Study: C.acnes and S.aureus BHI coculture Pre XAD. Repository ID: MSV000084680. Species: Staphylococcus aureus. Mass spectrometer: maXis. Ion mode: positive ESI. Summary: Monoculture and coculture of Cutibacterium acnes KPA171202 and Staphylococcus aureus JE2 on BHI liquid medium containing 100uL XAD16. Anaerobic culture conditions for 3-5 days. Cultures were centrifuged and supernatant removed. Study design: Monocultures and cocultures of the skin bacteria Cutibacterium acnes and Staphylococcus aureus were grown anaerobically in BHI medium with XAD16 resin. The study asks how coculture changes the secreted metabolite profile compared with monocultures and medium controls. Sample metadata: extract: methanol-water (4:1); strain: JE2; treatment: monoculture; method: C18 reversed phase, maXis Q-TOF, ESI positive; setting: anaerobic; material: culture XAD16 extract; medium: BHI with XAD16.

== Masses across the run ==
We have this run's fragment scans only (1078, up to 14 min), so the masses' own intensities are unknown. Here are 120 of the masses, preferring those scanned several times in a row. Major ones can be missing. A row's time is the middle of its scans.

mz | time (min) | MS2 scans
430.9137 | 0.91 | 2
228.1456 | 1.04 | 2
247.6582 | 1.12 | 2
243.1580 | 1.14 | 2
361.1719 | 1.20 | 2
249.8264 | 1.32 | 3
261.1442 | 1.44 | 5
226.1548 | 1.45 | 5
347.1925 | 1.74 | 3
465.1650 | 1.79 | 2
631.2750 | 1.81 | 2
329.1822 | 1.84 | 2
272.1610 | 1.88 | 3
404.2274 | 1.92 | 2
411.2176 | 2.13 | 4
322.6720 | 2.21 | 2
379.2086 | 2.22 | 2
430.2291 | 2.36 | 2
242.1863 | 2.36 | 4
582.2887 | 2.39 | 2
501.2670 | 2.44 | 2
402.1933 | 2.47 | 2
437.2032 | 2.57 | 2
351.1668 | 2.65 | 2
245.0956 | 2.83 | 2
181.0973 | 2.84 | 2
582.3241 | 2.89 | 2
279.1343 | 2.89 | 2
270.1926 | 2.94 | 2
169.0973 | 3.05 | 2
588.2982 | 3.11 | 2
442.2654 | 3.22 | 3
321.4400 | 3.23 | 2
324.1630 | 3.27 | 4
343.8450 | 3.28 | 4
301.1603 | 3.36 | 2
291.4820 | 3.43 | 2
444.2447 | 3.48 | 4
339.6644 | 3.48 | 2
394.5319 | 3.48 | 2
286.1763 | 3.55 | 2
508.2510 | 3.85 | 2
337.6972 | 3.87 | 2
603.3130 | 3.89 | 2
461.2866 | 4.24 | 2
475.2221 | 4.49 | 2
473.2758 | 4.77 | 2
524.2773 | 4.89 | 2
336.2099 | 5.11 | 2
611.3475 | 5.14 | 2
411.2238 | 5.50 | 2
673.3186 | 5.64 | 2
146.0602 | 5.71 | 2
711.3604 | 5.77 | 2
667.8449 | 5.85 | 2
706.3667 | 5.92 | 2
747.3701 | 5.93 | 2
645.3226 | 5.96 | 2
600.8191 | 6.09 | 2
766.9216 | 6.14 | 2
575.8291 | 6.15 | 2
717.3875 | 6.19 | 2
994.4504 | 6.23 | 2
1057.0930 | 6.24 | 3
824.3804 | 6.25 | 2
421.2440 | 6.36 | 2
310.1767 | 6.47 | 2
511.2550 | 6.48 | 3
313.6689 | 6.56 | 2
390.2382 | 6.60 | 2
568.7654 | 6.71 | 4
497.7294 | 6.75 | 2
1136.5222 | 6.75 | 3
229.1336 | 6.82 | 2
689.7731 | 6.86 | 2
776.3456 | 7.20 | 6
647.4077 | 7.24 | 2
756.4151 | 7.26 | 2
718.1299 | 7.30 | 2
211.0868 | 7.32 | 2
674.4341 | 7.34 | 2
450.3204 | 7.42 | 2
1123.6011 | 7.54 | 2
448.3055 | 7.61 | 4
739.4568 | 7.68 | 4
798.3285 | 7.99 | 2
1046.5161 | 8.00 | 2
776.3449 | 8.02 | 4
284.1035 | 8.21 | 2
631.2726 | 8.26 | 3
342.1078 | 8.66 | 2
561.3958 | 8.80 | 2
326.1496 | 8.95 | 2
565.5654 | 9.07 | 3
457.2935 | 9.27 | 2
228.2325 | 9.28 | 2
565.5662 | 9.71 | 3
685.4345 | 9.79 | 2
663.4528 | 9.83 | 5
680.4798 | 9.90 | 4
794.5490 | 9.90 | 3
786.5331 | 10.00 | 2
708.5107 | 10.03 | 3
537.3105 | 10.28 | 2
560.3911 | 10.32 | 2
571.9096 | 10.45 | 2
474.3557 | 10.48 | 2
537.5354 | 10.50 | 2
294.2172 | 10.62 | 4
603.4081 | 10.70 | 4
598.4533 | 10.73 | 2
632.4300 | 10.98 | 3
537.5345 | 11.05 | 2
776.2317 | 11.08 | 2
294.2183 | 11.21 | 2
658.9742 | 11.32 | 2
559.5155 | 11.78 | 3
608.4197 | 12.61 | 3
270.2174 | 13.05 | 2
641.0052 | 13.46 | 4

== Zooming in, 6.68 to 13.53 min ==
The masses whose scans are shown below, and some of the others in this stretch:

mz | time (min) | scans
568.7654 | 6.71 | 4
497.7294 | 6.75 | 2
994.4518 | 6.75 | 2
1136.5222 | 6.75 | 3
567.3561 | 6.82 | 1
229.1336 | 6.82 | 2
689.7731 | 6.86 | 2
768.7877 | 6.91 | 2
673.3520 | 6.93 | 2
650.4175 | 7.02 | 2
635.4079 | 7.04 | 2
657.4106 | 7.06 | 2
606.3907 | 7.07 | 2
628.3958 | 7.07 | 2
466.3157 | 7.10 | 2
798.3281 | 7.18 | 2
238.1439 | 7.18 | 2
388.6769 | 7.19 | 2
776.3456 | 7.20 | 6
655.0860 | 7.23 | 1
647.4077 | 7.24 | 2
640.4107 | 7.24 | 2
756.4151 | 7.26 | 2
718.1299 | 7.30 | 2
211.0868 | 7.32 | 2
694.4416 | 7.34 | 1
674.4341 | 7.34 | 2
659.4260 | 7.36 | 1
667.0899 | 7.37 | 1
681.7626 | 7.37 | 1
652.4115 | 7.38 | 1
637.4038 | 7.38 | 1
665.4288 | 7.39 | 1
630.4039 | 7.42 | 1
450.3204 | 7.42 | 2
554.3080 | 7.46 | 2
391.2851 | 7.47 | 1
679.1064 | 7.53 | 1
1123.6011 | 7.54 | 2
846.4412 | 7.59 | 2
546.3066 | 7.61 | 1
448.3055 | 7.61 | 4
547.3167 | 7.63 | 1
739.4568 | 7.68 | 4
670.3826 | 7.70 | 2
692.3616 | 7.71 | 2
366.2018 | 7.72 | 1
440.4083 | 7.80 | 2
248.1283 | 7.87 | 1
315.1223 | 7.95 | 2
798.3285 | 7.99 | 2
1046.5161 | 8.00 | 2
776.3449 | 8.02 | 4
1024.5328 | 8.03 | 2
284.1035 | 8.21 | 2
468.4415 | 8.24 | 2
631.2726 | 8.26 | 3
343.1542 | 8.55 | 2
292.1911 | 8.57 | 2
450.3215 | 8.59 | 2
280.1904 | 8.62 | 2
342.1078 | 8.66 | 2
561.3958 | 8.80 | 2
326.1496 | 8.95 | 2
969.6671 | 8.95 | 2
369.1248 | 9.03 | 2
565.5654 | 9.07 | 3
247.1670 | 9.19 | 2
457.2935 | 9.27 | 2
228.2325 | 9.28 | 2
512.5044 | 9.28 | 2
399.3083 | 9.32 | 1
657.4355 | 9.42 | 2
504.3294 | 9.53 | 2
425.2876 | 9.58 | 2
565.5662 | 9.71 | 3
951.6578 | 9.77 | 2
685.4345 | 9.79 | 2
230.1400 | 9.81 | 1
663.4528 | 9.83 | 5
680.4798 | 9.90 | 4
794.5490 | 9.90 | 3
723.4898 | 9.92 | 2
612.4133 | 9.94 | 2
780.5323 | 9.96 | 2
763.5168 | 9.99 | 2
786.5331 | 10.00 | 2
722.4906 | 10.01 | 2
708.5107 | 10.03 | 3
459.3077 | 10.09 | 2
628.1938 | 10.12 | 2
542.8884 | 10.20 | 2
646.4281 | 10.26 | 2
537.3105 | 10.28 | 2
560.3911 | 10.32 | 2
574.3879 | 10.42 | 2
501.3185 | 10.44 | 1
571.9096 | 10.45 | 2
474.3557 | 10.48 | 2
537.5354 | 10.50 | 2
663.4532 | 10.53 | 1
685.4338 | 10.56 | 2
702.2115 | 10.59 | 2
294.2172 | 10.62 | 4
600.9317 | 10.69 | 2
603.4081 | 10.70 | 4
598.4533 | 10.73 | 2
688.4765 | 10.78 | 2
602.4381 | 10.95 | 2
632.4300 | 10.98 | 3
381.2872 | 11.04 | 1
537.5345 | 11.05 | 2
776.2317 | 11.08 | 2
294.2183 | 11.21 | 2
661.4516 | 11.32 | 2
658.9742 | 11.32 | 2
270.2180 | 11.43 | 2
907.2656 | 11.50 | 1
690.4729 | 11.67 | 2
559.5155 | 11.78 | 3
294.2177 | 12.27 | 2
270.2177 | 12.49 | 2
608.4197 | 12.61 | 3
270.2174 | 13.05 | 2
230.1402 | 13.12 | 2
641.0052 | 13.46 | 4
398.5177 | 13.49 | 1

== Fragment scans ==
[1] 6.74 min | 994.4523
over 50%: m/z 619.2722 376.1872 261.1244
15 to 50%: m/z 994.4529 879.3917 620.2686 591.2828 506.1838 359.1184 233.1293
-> Best ion formula, uncertain: C47H64N9O15+. Confidence 0.61.
Fragment ions:
233.1293 C13H17N2O2+
261.1244 C14H17N2O3+
994.4529 precursor

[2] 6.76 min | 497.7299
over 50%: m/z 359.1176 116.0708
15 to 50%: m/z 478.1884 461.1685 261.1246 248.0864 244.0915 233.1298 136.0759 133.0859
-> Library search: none. No formula scored well. Fragments with one fitting formula: 136.0759 C8H10NO+, 116.0708 C5H10NO2+.

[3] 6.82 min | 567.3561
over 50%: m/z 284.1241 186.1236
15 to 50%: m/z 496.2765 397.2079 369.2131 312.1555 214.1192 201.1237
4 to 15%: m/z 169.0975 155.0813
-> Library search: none. No formula scored well.

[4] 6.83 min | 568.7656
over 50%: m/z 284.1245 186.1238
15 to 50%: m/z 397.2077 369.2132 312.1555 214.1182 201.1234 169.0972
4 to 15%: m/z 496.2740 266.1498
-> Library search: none. No formula scored well.

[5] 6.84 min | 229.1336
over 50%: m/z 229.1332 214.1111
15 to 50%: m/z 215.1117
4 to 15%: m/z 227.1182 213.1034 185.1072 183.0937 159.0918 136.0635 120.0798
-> [M+H]+ of C14H16N2O; best candidate, uncertain: Aureusimine B, CC(C)c1ncc(Cc2ccccc2)[nH]c1=O. Confidence 0.69.
Possible structures for C14H16N2O [M+H]+ (probability):
Aureusimine B, CC(C)c1ncc(Cc2ccccc2)[nH]c1=O: 69%
other: 31%
Fragment ions:
136.0635 C7H8N2O+•
159.0918 C10H11N2+
185.1072 C12H13N2+
213.1034 C13H13N2O+
214.1111 C13H14N2O+•
229.1332 precursor

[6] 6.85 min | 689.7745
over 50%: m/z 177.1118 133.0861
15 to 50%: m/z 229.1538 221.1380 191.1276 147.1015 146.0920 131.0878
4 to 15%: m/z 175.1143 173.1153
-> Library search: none. No formula scored well. Fragments with one fitting formula: 146.0920 C5H12N3O2+.

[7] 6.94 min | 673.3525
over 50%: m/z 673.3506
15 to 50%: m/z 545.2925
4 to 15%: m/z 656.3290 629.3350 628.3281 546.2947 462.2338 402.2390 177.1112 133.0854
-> Likely formula C31H50N6O9 ([M+Na]+, ion C31H50N6NaO9+). Confidence 0.73.
Fragment ions:
628.3281 C30H47N5NaO8+
656.3290 C31H47N5NaO9+
673.3506 precursor

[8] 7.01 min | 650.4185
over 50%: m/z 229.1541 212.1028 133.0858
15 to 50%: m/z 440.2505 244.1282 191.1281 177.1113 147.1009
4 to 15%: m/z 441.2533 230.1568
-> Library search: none. No formula scored well.

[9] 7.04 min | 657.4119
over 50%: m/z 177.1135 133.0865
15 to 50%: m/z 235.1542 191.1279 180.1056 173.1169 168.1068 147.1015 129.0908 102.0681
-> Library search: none. No formula scored well. Fragments with one fitting formula: 133.0865 C6H13O3+.

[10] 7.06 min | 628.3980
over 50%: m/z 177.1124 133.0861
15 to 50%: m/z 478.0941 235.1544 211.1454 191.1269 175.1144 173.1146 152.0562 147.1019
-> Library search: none. No formula scored well. Fragments with one fitting formula: 147.1019 C7H15O3+, 133.0861 C6H13O3+.

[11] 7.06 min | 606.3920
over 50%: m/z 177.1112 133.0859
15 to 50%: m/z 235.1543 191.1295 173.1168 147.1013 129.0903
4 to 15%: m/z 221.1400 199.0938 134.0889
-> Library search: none. No formula scored well.

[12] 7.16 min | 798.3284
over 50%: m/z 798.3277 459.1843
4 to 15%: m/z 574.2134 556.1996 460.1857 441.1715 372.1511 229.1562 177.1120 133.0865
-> Likely formula C35H49N7O13 ([M+Na]+, ion C35H49N7NaO13+). Another ion of the same compound would help confirm this. Confidence 0.88.
Fragment ions:
133.0865 C6H13O3+
229.1562 C14H22NaO+
798.3277 precursor

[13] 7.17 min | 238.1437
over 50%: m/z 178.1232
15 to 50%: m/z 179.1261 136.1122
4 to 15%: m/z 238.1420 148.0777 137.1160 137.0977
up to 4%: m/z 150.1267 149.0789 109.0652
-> Likely formula C13H19NO3 ([M+H]+, ion C13H20NO3+). This scan alone may not settle the call. Confidence 0.83.
Fragment ions:
136.1122 C9H14N+
178.1232 C11H16NO+
238.1420 precursor

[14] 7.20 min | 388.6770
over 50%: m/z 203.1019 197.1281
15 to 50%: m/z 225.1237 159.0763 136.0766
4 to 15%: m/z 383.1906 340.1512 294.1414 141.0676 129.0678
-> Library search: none. No formula scored well. Fragments with one fitting formula: 159.0763 C6H11N2O3+, 136.0766 C8H10NO+.

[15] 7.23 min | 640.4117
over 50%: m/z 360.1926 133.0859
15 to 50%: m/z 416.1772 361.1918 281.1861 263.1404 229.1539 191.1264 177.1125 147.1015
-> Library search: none. No formula scored well.

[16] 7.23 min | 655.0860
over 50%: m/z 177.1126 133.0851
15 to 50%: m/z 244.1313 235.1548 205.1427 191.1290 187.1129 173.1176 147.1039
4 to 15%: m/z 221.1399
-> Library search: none. No formula scored well. Fragments with one fitting formula: 173.1176 C9H17O3+.

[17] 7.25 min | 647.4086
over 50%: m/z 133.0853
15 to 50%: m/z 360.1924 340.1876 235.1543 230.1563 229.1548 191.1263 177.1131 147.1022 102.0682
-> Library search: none. No formula scored well. Fragments with one fitting formula: 147.1022 C7H15O3+.

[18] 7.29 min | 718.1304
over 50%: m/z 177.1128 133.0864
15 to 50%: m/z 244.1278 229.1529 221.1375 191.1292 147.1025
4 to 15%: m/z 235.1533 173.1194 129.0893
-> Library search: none. No formula scored well. Fragments with one fitting formula: 147.1025 C7H15O3+, 133.0864 C6H13O3+.

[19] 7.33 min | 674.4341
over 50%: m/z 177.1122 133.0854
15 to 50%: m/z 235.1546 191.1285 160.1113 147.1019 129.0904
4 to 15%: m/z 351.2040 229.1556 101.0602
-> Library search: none. No formula scored well. Fragments with one fitting formula: 160.1113 C11H14N+, 147.1019 C7H15O3+, 101.0602 C5H9O2+.

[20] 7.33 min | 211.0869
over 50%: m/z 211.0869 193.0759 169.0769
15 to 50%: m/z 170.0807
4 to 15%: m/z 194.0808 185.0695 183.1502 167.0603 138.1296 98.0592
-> [M+H]+ of C13H10N2O; best candidate, uncertain: 1-acetyl beta carboline, CC(=O)c1nccc2c1[nH]c1ccccc12. The call may need more than this one scan. Confidence 0.56.
Possible structures for C13H10N2O [M+H]+ (probability):
1-acetyl beta carboline, CC(=O)c1nccc2c1[nH]c1ccccc12: 56%
other: 44%
Fragment ions:
167.0603 C11H7N2+
169.0769 C11H9N2+
193.0759 C13H9N2+
211.0869 precursor

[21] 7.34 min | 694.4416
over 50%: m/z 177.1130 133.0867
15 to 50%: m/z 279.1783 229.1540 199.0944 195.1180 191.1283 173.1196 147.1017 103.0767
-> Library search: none. No formula scored well. Fragments with one fitting formula: 133.0867 C6H13O3+.

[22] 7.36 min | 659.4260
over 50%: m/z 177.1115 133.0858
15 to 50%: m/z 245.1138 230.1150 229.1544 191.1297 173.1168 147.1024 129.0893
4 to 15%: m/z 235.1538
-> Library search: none. No formula scored well. Fragments with one fitting formula: 147.1024 C7H15O3+.

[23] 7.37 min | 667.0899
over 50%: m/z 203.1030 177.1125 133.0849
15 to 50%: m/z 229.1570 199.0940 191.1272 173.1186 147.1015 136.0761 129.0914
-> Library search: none. No formula scored well. Fragments with one fitting formula: 136.0761 C8H10NO+, 129.0914 C7H13O2+.

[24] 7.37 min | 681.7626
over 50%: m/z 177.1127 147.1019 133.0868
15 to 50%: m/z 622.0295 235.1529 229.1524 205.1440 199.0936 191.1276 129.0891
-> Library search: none. No formula scored well. Fragments with one fitting formula: 147.1019 C7H15O3+, 133.0868 C6H13O3+.

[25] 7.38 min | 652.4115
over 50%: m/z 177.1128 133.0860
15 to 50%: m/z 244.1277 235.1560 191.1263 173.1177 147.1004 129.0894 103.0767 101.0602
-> Best ion formula, uncertain: C28H62NO15+.

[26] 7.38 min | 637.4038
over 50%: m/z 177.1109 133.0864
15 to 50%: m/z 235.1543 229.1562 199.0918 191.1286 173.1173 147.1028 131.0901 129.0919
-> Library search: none. No formula scored well. Fragments with one fitting formula: 133.0864 C6H13O3+, 129.0919 C7H13O2+.

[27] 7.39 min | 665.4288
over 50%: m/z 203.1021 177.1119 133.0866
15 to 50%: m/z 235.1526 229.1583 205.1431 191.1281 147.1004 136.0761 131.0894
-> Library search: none. No formula scored well. Fragments with one fitting formula: 136.0761 C8H10NO+, 133.0866 C6H13O3+.

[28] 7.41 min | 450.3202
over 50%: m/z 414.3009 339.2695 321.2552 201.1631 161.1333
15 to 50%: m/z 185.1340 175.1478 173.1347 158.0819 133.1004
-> [M+H]+ of C26H43NO5; best candidate, uncertain: Glycoursodeoxycholic acid, CC(CCC(=O)NCC(=O)O)C1CCC2C3C(O)CC4CC(O)CCC4(C)C3CCC12C. Confidence 0.63.
Possible structures for C26H43NO5 [M+H]+ (probability):
Glycoursodeoxycholic acid, CC(CCC(=O)NCC(=O)O)C1CCC2C3C(O)CC4CC(O)CCC4(C)C3CCC12C: 63%
glycodeoxycholic acid, CC(CCC(=O)NCC(=O)O)C1CCC2C3CCC4CC(O)CCC4(C)C3CC(O)C12C: 3%
other: 34%
Fragment ions:
133.1004 C10H13+
158.0819 C7H12NO3+
161.1333 C12H17+
175.1478 C13H19+
201.1631 C15H21+
339.2695 C24H35O+
414.3009 C26H40NO3+

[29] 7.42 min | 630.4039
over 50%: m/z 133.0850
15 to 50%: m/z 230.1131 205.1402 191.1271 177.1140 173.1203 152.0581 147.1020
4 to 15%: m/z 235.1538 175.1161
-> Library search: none. No formula scored well. Fragments with one fitting formula: 147.1020 C7H15O3+.

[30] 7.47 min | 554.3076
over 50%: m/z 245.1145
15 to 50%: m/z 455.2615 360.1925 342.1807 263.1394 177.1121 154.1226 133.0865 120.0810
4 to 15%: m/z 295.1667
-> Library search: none. No formula scored well. Fragments with one fitting formula: 133.0865 C6H13O3+, 120.0810 C8H10N+.

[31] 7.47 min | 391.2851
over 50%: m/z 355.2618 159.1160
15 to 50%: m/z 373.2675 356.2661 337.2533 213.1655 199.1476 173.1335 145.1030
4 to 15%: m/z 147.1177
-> Likely formula C24H38O4 ([M+H]+, ion C24H39O4+). Confidence 0.77.
Possible structures for C24H38O4 [M+H]+ (probability):
3beta,6beta-Dihydroxychol-4-en-24-oic Acid, CC(CCC(=O)O)C1CCC2C3CC(O)C4=CC(O)CCC4(C)C3CCC12C: 6%
3beta,7beta-Dihydroxychol-5-en-24-oic Acid, CC(CCC(=O)O)C1CCC2C3C(O)C=C4CC(O)CCC4(C)C3CCC12C: 6%
other: 88%
Fragment ions:
147.1177 C11H15+
159.1160 C12H15+
173.1335 C13H17+
199.1476 C15H19+
337.2533 C24H33O+
355.2618 C24H35O2+

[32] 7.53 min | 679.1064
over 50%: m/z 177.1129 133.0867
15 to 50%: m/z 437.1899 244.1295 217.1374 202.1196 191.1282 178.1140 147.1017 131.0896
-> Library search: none. No formula scored well. Fragments with one fitting formula: 133.0867 C6H13O3+.

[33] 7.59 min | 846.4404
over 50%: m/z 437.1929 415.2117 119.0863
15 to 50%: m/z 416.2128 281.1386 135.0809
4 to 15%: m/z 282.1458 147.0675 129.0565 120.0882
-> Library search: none. No formula scored well. Fragments with one fitting formula: 135.0809 C9H11O+, 119.0863 C9H11+.

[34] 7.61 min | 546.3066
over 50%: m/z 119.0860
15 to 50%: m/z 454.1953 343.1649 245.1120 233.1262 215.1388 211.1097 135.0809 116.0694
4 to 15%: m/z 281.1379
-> Best ion formula, uncertain: C30H44NO8+. This scan alone may not settle the call. Confidence 0.79.
Fragment ions:
119.0860 C9H11+
135.0809 C9H11O+
281.1379 C15H21O5+

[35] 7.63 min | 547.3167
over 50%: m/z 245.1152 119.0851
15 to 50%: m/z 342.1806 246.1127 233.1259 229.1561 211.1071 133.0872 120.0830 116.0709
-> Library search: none. No formula scored well. Fragments with one fitting formula: 119.0851 C9H11+, 116.0709 C5H10NO2+.

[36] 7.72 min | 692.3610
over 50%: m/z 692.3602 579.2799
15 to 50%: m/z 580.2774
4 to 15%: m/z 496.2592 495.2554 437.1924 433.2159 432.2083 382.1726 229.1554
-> Likely formula C35H51N5O8 ([M+Na]+, ion C35H51N5NaO8+). Another ion of the same compound would help confirm this. Confidence 0.90.

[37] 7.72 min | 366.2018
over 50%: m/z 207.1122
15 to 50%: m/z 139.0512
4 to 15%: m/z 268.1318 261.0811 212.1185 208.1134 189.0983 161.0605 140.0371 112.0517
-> Likely formula C18H27N3O5 ([M+H]+, ion C18H28N3O5+). This scan alone may not settle the call. Confidence 0.90.
Fragment ions:
139.0512 C6H7N2O2+
161.0605 C10H9O2+
207.1122 C11H15N2O2+
268.1318 C17H18NO2+

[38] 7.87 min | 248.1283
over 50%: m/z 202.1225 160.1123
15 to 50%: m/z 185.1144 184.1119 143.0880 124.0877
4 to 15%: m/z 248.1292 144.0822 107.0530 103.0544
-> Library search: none. Formula candidates: C14H18NO3+, score 0.94. Top candidate: [M+H]+ of C14H17NO3. If C14H18NO3+: assigned ions: 202.1225 C13H16NO+, 184.1119 C13H14N+, 160.1123 C11H14N+, 103.0544 C8H7+. Losses from the precursor: CH2O2 to 202.1225, CH2O2 + H2O to 184.1119.

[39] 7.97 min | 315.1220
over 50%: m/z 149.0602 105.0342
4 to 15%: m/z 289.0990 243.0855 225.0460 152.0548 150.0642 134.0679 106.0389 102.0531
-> Likely Diethylene glycol dibenzoate, O=C(OCCOCCOC(=O)c1ccccc1)c1ccccc1 (C18H18O5, [M+H]+). This scan alone may not settle the call. Confidence 0.72.
Possible structures for C18H18O5 [M+H]+ (probability):
Diethylene glycol dibenzoate, O=C(OCCOCCOC(=O)c1ccccc1)c1ccccc1: 72%
2-[2-(2-benzoyloxyethoxy)ethyl]benzoic acid, O=C(OCCOCCc1ccccc1C(=O)O)c1ccccc1: 6%
other: 22%
Fragment ions:
105.0342 C7H5O+ benzoyl
149.0602 C9H9O2+

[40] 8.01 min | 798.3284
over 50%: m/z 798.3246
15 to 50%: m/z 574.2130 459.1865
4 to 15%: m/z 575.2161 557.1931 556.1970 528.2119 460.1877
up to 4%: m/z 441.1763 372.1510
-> Likely formula C35H49N7O13 ([M+Na]+, ion C35H49N7NaO13+). Another ion of the same compound would help confirm this. Confidence 0.74.

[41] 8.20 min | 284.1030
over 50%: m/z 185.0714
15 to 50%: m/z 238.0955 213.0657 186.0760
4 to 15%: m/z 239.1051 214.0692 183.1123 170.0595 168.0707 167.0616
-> Likely formula C15H13N3O3 ([M+H]+, ion C15H14N3O3+). This scan alone may not settle the call. Confidence 0.91.
Possible structures for C15H13N3O3 [M+H]+ (probability):
2-(9H-pyrido[3,4-b]indole-3-carbonylamino)propanoic acid, CC(NC(=O)c1cc2c(cn1)[nH]c1ccccc12)C(=O)O: 26%
CC(NC(=O)c1nccc2c1[nH]c1ccccc12)C(=O)O (in silico): 13%
other: 61%
Fragment ions:
170.0595 C11H8NO+
185.0714 C11H9N2O+
213.0657 C12H9N2O2+
239.1051 C14H13N3O+•

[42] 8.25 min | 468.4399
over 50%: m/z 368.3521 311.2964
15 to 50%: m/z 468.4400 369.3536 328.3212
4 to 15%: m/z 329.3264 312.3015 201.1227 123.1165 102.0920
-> Tentatively CCCCCCCCCCCCCCCCCC(=O)OCCN1C(C)(C)CC(O)CC1(C)C or a related isomer (C29H57NO3, [M+H]+). Confidence 0.61.
Fragment ions:
102.0920 C5H12NO+
123.1165 C9H15+
311.2964 C20H39O2+
328.3212 C20H42NO2+
368.3521 C23H46NO2+
468.4400 precursor

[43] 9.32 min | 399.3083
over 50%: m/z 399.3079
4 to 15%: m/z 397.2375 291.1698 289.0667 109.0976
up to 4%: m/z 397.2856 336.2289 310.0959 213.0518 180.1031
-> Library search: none. No formula scored well.

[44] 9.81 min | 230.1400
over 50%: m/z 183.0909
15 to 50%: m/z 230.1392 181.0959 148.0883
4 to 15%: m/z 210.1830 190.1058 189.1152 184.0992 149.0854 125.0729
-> Best ion formula, uncertain: C12H16N5+. This scan alone may not settle the call.

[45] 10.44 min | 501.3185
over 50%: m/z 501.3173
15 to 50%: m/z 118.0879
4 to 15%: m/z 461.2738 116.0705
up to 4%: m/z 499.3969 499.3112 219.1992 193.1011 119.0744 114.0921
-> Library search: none. No formula scored well. Fragments with one fitting formula: 116.0705 C5H10NO2+, 114.0921 C6H12NO+.

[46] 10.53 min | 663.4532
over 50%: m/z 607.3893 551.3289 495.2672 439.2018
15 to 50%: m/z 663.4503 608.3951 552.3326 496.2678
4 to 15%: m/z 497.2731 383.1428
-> Likely Tris(2,4-di-tert-butylphenyl)phosphate, CC(C)(C)c1ccc(OP(=O)(Oc2ccc(C(C)(C)C)cc2C(C)(C)C)Oc2ccc(C(C)(C)C)cc2C(C)(C)C)c(C(C)(C)C)c1 (C42H63O4P, [M+H]+). Confidence 0.81.
Possible structures for C42H63O4P [M+H]+ (probability):
Tris(2,4-di-tert-butylphenyl)phosphate, CC(C)(C)c1ccc(OP(=O)(Oc2ccc(C(C)(C)C)cc2C(C)(C)C)Oc2ccc(C(C)(C)C)cc2C(C)(C)C)c(C(C)(C)C)c1: 81%
other: 19%
Fragment ions:
383.1428 C22H24O4P+
439.2018 C26H32O4P+
495.2672 C30H40O4P+
551.3289 C34H48O4P+
607.3893 C38H56O4P+
663.4503 precursor

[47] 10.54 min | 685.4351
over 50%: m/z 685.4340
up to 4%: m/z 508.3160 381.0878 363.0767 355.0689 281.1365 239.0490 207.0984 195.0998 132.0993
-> Comes out with scan 46, and together they fit one molecule, C42H63O4P, as [M+H]+ there and [M+Na]+ here. The ion is then C42H63NaO4P+.

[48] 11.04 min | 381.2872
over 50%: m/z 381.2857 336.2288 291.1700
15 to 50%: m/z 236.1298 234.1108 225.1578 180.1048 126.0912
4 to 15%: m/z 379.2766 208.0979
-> Likely formula C20H36N4O3 ([M+H]+, ion C20H37N4O3+).

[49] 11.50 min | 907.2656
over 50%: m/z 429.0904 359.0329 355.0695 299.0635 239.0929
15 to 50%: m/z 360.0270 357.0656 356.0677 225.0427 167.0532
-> Likely siloxane background ion. Confidence 0.95.

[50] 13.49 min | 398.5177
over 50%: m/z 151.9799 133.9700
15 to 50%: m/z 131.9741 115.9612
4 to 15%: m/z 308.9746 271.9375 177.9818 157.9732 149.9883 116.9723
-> Likely inorganic or metal-containing ion. Confidence 0.65.

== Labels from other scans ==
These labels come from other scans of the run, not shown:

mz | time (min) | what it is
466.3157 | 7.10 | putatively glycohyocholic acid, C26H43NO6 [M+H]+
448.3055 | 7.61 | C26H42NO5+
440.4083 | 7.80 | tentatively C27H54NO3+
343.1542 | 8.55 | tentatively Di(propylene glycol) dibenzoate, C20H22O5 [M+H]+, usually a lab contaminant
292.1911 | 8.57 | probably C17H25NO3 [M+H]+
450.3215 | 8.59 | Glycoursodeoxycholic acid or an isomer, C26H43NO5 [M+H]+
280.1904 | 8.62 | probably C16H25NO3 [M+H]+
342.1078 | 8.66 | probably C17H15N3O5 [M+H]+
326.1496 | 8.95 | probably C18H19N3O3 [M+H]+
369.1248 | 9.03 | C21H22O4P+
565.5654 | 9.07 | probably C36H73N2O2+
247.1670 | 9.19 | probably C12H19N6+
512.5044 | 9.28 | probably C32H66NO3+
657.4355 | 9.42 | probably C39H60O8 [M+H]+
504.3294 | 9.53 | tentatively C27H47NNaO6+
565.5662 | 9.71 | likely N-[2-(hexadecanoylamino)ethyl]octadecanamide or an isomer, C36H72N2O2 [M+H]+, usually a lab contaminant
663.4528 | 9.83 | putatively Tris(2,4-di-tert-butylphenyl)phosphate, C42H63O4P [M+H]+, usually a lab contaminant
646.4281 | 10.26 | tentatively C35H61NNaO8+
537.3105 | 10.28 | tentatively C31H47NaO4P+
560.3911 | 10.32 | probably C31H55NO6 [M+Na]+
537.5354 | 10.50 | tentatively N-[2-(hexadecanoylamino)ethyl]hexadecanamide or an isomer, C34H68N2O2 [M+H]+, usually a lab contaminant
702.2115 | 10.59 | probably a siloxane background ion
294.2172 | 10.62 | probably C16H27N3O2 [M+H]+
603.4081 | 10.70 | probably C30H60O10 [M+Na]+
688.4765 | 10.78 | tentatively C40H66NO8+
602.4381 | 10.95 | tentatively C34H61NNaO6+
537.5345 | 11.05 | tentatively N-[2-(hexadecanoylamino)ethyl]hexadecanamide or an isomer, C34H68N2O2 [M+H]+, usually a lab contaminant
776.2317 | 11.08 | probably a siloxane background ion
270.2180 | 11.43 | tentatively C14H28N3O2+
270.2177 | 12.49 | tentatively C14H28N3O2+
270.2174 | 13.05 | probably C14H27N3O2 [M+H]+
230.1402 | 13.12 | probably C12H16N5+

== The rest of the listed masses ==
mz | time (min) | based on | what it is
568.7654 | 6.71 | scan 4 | unknown
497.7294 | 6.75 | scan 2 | unknown
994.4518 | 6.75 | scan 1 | tentatively C47H64N9O15+
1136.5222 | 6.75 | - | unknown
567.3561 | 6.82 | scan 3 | unknown
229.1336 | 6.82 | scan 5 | tentatively Aureusimine B, C14H16N2O [M+H]+
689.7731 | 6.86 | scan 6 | unknown
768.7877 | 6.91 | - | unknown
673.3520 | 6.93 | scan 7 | probably C31H50N6O9 [M+Na]+
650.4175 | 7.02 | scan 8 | unknown
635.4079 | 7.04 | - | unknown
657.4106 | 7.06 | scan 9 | unknown
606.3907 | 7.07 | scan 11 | unknown
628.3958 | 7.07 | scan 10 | unknown
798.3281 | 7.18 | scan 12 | probably C35H49N7O13 [M+Na]+
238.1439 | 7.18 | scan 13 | probably C13H19NO3 [M+H]+
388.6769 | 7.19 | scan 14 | unknown
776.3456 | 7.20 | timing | probably [M+H]+ of the molecule that gives 798.3281 (C35H49N7O13)
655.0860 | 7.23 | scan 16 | unknown
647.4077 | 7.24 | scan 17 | unknown
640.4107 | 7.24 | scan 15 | unknown
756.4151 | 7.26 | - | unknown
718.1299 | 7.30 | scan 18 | unknown
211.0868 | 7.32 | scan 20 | tentatively 1-acetyl beta carboline, C13H10N2O [M+H]+
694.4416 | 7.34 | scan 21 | unknown
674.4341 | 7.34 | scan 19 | unknown
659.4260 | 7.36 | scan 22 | unknown
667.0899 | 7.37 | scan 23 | unknown
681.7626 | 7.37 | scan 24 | unknown
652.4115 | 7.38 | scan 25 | tentatively C28H62NO15+
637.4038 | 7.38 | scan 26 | unknown
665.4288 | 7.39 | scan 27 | unknown
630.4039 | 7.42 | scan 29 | unknown
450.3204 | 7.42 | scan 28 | tentatively Glycoursodeoxycholic acid, C26H43NO5 [M+H]+
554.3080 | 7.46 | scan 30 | unknown
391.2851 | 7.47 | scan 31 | probably C24H38O4 [M+H]+
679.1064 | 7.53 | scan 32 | unknown
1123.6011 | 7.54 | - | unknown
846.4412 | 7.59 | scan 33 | unknown
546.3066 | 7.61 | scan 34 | tentatively C30H44NO8+
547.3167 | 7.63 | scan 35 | unknown
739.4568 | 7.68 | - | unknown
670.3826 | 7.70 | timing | probably [M+H]+ of the molecule that gives 692.3616 (C35H51N5O8)
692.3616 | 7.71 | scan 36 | probably C35H51N5O8 [M+Na]+
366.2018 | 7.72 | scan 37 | probably C18H27N3O5 [M+H]+
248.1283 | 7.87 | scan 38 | unknown
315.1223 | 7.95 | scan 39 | likely Diethylene glycol dibenzoate, C18H18O5 [M+H]+, usually a lab contaminant
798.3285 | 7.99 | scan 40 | probably C35H49N7O13 [M+Na]+
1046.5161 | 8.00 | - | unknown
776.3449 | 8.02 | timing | probably [M+H]+ of the molecule that gives 798.3285 (C35H49N7O13)
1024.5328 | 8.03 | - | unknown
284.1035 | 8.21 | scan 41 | probably C15H13N3O3 [M+H]+
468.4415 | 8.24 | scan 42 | tentatively CCCCCCCCCCCCCCCCCC(=O)OCCN1C(C)(C)CC(O)CC1(C)C or an isomer, C29H57NO3 [M+H]+, usually a lab contaminant
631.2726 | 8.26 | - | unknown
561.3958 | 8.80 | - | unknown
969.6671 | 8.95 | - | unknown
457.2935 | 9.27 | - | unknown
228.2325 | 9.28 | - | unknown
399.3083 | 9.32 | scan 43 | unknown
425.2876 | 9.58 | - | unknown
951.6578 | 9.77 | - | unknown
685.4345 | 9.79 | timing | probably [M+Na]+ of the molecule that gives 663.4528 (putatively Tris(2,4-di-tert-butylphenyl)phosphate), usually a lab contaminant
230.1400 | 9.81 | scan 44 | tentatively C12H16N5+
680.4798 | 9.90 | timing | probably [M+NH4]+ of the molecule that gives 663.4528 (putatively Tris(2,4-di-tert-butylphenyl)phosphate), usually a lab contaminant
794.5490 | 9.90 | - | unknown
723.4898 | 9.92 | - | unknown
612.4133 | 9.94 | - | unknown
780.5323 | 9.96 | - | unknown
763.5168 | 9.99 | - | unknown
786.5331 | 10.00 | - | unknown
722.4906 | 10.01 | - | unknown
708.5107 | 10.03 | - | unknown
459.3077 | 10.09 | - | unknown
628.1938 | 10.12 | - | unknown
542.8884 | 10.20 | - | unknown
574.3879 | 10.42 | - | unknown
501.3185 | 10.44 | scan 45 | unknown
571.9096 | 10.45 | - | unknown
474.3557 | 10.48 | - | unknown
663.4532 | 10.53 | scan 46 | likely Tris(2,4-di-tert-butylphenyl)phosphate, C42H63O4P [M+H]+, usually a lab contaminant
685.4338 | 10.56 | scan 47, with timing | probably [M+Na]+ of the molecule that gives 663.4532 (likely Tris(2,4-di-tert-butylphenyl)phosphate), usually a lab contaminant
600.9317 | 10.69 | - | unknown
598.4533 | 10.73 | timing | probably [M+NH4]+ of the molecule that gives 603.4081 (C30H60O10)
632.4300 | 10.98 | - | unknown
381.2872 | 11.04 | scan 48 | probably C20H36N4O3 [M+H]+
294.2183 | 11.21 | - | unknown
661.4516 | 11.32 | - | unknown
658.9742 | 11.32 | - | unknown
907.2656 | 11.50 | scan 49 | probably a siloxane background ion
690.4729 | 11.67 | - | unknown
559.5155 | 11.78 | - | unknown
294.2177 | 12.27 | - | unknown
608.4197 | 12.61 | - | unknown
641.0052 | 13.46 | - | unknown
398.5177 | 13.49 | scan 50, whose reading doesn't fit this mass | unknown

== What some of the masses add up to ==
- At 7.18 min, 2 masses probably come from one molecule, C35H49N7O13: 798.3281 [M+Na]+ and 776.3456 [M+H]+.
- At 7.71 min, 2 masses probably come from one molecule, C35H51N5O8: 692.3616 [M+Na]+ and 670.3826 [M+H]+.
- At 7.99 min, 2 masses probably come from one molecule, C35H49N7O13: 798.3285 [M+Na]+ and 776.3449 [M+H]+.
- At 9.83 min, 3 masses probably come from one molecule, putatively Tris(2,4-di-tert-butylphenyl)phosphate (C42H63O4P), usually a lab contaminant: 663.4528 [M+H]+, 685.4345 [M+Na]+ and 680.4798 [M+NH4]+.
- At 10.53 min, 2 masses probably come from one molecule, likely Tris(2,4-di-tert-butylphenyl)phosphate (C42H63O4P), usually a lab contaminant: 663.4532 [M+H]+ and 685.4338 [M+Na]+.
- At 10.70 min, 2 masses probably come from one molecule, C30H60O10: 603.4081 [M+Na]+ and 598.4533 [M+NH4]+.